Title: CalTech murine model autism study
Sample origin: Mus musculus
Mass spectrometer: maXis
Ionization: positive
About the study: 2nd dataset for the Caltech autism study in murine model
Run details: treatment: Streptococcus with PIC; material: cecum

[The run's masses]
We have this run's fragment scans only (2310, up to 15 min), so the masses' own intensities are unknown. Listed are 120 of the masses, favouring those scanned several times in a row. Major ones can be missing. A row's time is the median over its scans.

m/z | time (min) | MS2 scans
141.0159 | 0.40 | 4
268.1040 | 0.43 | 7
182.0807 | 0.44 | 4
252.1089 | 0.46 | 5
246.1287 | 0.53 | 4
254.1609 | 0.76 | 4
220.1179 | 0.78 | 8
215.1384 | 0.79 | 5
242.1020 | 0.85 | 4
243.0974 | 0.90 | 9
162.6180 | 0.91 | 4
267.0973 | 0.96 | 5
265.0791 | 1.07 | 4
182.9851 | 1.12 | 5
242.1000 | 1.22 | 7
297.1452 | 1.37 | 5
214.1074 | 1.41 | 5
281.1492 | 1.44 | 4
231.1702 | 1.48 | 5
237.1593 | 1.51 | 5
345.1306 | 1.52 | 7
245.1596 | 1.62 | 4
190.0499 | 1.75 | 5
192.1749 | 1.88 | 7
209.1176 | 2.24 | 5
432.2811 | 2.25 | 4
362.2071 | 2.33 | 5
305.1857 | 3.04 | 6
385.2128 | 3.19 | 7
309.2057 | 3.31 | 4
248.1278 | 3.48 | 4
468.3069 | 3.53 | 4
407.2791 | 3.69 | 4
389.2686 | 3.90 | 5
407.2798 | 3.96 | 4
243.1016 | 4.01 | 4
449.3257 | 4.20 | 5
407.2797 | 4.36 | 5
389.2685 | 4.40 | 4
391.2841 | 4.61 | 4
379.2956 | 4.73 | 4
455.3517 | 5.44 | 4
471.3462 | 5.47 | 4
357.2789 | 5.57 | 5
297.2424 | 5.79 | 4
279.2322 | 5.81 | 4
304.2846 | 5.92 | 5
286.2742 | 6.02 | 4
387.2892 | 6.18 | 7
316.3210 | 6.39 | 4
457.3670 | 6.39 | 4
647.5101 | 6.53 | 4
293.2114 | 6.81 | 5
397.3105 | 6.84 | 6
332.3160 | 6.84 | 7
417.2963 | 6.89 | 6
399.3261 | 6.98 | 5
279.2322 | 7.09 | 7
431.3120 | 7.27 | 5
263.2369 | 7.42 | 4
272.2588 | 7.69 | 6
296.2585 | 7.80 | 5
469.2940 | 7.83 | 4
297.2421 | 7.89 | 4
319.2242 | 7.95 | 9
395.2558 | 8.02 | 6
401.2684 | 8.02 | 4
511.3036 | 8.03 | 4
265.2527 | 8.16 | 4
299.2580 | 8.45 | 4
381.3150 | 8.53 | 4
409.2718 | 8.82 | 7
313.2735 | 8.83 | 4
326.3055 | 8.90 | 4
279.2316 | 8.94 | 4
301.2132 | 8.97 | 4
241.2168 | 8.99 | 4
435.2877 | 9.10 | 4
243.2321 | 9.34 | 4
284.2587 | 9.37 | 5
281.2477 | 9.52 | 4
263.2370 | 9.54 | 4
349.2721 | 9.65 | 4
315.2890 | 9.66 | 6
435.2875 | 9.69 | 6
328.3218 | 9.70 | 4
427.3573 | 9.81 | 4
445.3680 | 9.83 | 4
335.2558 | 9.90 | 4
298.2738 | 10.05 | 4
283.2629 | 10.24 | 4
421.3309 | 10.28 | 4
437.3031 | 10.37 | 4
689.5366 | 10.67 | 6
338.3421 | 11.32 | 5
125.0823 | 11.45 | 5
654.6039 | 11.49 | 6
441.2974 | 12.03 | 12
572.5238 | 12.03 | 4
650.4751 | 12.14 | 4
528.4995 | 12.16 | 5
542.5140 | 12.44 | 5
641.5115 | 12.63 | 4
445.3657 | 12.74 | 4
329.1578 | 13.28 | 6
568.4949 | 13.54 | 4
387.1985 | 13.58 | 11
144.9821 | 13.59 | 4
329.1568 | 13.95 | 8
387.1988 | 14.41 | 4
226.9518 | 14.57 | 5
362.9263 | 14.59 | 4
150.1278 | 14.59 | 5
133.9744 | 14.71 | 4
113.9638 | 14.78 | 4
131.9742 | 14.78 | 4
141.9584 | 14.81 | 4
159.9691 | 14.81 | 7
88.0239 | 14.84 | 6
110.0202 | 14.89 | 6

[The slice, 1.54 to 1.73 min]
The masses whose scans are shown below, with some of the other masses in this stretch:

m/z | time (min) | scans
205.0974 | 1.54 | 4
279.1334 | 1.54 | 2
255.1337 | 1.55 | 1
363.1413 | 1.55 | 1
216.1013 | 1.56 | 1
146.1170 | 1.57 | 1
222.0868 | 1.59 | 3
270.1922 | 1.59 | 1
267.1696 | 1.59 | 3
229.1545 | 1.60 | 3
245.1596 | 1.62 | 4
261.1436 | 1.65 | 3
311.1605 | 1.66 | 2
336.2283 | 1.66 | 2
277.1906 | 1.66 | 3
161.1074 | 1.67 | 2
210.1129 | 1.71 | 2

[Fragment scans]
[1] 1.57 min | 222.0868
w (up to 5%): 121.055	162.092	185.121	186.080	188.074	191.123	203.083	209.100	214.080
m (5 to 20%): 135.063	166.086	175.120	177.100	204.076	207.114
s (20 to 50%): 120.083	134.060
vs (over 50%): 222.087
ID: Tentative composition C10H12N3O3+.

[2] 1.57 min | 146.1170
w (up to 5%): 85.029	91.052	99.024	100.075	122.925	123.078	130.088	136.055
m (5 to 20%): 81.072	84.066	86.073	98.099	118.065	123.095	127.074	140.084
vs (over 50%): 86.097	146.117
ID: Composition C7H16NO2+; not identified further. Class: Carboxylic acids and derivatives.
Peak assignments: 86.097: C5H12N+ (loss of C2H4O2); 100.075: C5H10NO+ (loss of C2H6O); 146.117: C7H16NO2+ (precursor)

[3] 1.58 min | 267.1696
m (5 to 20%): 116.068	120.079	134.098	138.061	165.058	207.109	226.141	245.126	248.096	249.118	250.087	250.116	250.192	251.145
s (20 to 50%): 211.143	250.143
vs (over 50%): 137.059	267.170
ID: Likely formula C14H22N2O3 ([M+H]+, ion C14H23N2O3+).

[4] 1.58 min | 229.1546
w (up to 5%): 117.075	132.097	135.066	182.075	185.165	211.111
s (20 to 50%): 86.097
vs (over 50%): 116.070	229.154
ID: Likely formula C11H20N2O3 ([M+H]+, ion C11H21N2O3+). Class: Carboxylic acids and derivatives.
Peak assignments: 86.097: C5H12N+; 116.070: C5H10NO2+; 229.154: C11H21N2O3+ (precursor)
Chance of each structure for C11H20N2O3 [M+H]+: 0.09 H-Ile-Pro-OH, CCC(C)C(N)C(=O)N1CCCC1C(=O)O; 0.09 Leucylproline, CC(C)CC(N)C(=O)N1CCCC1C(=O)O; 0.82 none of these

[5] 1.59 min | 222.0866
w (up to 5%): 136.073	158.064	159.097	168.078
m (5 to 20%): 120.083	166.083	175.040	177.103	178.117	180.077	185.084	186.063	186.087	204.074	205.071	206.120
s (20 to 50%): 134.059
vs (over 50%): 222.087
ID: Mass differences fit C2H2O to 180.077.

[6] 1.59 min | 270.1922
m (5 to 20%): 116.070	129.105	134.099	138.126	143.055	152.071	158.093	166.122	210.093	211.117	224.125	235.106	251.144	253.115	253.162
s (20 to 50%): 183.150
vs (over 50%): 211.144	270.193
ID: Tentative composition C12H24N5O2+.
Peak assignments: 116.070: C5H10NO2+; 143.055: C4H7N4O2+; 152.071: C8H10NO2+; 158.093: C6H12N3O2+; 166.122: C10H16NO+; 183.150: C10H19N2O+ (loss of C2H5N3O); 211.117: C9H15N4O2+ (loss of C3H9N); 211.144: C11H19N2O2+ (loss of CH5N3); 270.193: C12H24N5O2+ (precursor)
Chance of each structure for C12H23N5O2 [M+H]+: 0.38 cyclo(L-Leu-Arg), CC(C)CC1NC(=O)C(CCCNC(=N)N)NC1=O; 0.62 none of these

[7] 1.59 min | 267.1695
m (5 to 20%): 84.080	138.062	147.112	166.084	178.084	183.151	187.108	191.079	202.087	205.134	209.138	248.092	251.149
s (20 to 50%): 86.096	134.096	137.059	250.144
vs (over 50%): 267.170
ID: Likely formula C14H22N2O3 ([M+H]+, ion C14H23N2O3+).
Peak assignments: 84.080: C5H10N+; 86.096: C5H12N+; 134.096: C9H12N+; 137.059: C8H9O2+; 147.112: C6H15N2O2+; 187.108: C8H15N2O3+ (loss of C6H8); 205.134: C12H17N2O+ (loss of C2H6O2); 250.144: C14H20NO3+ (loss of NH3); 267.170: C14H23N2O3+ (precursor)
Chance of each structure for C14H22N2O3 [M+H]+: 0.10 COc1cc(CCC(=O)NCCCCN)ccc1O; 0.05 N-(5-aminopentyl)-3-(3,4-dihydroxyphenyl)propanamide, NCCCCCNC(=O)CCc1ccc(O)c(O)c1; 0.85 none of these

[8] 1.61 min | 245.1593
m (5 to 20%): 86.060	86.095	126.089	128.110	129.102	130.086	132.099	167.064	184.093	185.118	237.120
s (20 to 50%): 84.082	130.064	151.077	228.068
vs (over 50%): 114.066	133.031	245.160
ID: Tentative composition C10H21N4O3+. This scan alone may not settle the call.

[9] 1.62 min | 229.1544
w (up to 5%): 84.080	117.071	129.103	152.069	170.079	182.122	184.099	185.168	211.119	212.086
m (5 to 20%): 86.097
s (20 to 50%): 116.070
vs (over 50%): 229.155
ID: Likely formula C11H20N2O3 ([M+H]+, ion C11H21N2O3+). Class: Carboxylic acids and derivatives.
Peak assignments: 86.097: C5H12N+; 116.070: C5H10NO2+; 129.103: C6H13N2O+; 229.155: C11H21N2O3+ (precursor)
Chance of each structure for C11H20N2O3 [M+H]+: 0.09 H-Ile-Pro-OH, CCC(C)C(N)C(=O)N1CCCC1C(=O)O; 0.09 Leucylproline, CC(C)CC(N)C(=O)N1CCCC1C(=O)O; 0.82 none of these

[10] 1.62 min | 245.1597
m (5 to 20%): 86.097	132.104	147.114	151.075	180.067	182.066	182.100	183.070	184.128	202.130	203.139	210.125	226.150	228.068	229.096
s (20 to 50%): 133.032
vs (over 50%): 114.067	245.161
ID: Tentative composition C10H21N4O3+. This scan alone may not settle the call.
Peak assignments: 86.097: C5H12N+; 114.067: C4H8N3O+; 147.114: C6H15N2O2+ (loss of C4H6N2O); 203.139: C9H19N2O3+ (loss of CH2N2); 210.125: C10H16N3O2+ (loss of H2O + NH3); 245.161: C10H21N4O3+ (precursor)

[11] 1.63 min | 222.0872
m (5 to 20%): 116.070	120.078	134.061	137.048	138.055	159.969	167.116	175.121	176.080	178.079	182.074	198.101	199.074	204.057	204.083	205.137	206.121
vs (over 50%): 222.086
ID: Tentative composition C10H12N3O3+. The call may need more than this one scan.

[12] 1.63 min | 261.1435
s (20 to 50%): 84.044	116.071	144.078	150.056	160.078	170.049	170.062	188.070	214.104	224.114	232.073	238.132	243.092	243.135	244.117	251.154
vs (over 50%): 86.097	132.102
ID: Mass differences fit NH3 to 244.117, C5H7NO3 to 132.102. Tentative formulas, best first: C11H21N2O5+ 0.88. Top candidate: [M+H]+ of C11H20N2O5. If C11H21N2O5+: fragment formulas: 244.117 C11H18NO5+, 243.135 C11H19N2O4+, 150.056 C8H8NO2+, 132.102 C6H14NO2+, 116.071 C5H10NO2+, 86.097 C5H12N+, 84.044 C4H6NO+.

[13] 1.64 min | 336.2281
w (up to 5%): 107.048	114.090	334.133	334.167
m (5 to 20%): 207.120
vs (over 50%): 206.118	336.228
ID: Likely formula C18H29N3O3 ([M+H]+, ion C18H30N3O3+). Class: Phenols.
Peak assignments: 107.048: C7H7O+; 114.090: C6H12NO+; 206.118: C12H16NO2+; 336.228: C18H30N3O3+ (precursor)
Chance of each structure for C18H29N3O3 [M+H]+: 0.22 CC(=O)NCCCCNCCCNC(=O)CCc1ccc(O)cc1 (in silico); 0.78 none of these

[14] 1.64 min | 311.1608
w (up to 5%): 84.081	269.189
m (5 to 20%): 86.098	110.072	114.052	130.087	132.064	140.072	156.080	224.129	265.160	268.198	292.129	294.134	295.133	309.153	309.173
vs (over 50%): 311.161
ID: Tentative composition C15H23N2O5+. The call may need more than this one scan.

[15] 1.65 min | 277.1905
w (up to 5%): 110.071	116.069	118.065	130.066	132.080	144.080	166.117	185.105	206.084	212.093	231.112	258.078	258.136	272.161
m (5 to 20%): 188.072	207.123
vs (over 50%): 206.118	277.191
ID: Tentative composition C16H25N2O2+.
Peak assignments: 116.069: C5H10NO2+; 130.066: C9H8N+; 132.080: C9H10N+; 206.118: C12H16NO2+ (loss of C4H9N); 277.191: C16H25N2O2+ (precursor)

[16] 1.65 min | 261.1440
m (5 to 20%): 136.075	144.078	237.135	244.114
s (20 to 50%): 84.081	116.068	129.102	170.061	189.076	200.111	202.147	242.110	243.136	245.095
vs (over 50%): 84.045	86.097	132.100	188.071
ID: Tentative composition C11H21N2O5+.

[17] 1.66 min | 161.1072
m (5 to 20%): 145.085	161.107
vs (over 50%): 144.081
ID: Composition C10H13N2+; not identified further. Class: Indoles and derivatives.
Peak assignments: 144.081: C10H10N+ (loss of NH3); 161.107: C10H13N2+ (precursor)

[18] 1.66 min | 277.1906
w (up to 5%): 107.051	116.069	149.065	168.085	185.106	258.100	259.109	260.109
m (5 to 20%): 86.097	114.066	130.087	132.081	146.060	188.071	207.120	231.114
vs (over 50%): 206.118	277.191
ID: Tentative composition C16H25N2O2+.
Peak assignments: 86.097: C5H12N+; 130.087: C6H12NO2+; 132.081: C9H10N+; 146.060: C9H8NO+; 206.118: C12H16NO2+ (loss of C4H9N); 277.191: C16H25N2O2+ (precursor)

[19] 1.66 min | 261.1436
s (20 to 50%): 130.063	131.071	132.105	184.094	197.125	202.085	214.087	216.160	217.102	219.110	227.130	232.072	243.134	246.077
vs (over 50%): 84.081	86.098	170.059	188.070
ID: Tentative composition C11H21N2O5+. Class: Carboxylic acids and derivatives.
Peak assignments: 84.081: C5H10N+; 86.098: C5H12N+; 131.071: C6H11O3+; 243.134: C11H19N2O4+ (loss of H2O)
Chance of each structure for C11H20N2O5 [M+H]+: 0.05 2-[[(4S)-4-amino-4-carboxybutanoyl]amino]hexanoic acid, CCCCC(NC(=O)CCC(N)C(=O)O)C(=O)O; 0.05 gamma-Glu-Ile, CCC(C)C(NC(=O)CCC(N)C(=O)O)C(=O)O; 0.90 none of these

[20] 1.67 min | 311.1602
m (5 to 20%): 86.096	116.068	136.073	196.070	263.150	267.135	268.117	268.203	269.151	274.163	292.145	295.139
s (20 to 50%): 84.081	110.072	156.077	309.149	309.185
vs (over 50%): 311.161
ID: Tentative composition C15H23N2O5+. The call may need more than this one scan.

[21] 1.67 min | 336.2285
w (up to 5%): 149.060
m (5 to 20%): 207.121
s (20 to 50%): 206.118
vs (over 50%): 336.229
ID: Likely formula C18H29N3O3 ([M+H]+, ion C18H30N3O3+). Class: Phenols.
Peak assignments: 149.060: C9H9O2+; 206.118: C12H16NO2+; 336.229: C18H30N3O3+ (precursor)
Chance of each structure for C18H29N3O3 [M+H]+: 0.22 CC(=O)NCCCCNCCCNC(=O)CCc1ccc(O)cc1 (in silico); 0.78 none of these

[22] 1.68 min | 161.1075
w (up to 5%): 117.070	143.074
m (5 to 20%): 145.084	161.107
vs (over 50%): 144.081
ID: Likely formula C10H12N2 ([M+H]+, ion C10H13N2+). Class: Indoles and derivatives.
Peak assignments: 144.081: C10H10N+ (loss of NH3); 161.107: C10H13N2+ (precursor)
Chance of each structure for C10H12N2 [M+H]+: 0.20 Tryptamine, NCCc1c[nH]c2ccccc12; 0.80 none of these

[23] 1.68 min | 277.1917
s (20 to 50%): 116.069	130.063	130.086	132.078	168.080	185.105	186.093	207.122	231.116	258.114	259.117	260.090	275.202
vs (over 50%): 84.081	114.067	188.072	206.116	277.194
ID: Low-mass fragments fit 84.081 C5H10N+. Often a marker: 84.081 (lysine or pipecolate immonium); isomers are possible.

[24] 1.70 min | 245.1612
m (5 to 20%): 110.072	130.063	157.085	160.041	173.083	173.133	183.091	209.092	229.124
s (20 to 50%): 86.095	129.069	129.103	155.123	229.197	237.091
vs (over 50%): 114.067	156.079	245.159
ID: Composition C10H21N4O3+; not identified further. This scan alone may not settle the call.

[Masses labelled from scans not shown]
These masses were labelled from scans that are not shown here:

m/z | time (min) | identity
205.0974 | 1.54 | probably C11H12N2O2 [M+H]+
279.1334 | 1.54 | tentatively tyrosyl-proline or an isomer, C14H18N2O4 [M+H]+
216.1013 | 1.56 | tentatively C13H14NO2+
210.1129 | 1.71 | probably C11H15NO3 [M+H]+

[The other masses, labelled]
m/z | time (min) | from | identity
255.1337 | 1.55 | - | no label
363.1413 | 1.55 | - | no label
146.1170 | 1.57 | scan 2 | C7H16NO2+
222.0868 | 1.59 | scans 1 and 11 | tentatively C10H12N3O3+
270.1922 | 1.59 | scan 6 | tentatively C12H24N5O2+
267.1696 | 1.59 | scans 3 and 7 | probably C14H22N2O3 [M+H]+
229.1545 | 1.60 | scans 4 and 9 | probably C11H20N2O3 [M+H]+
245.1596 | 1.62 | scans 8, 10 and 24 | tentatively C10H21N4O3+
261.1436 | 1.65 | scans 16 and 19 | tentatively C11H21N2O5+
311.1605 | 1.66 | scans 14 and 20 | tentatively C15H23N2O5+
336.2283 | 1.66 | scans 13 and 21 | probably C18H29N3O3 [M+H]+
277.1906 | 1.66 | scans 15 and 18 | tentatively C16H25N2O2+
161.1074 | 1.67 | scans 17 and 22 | probably C10H12N2 [M+H]+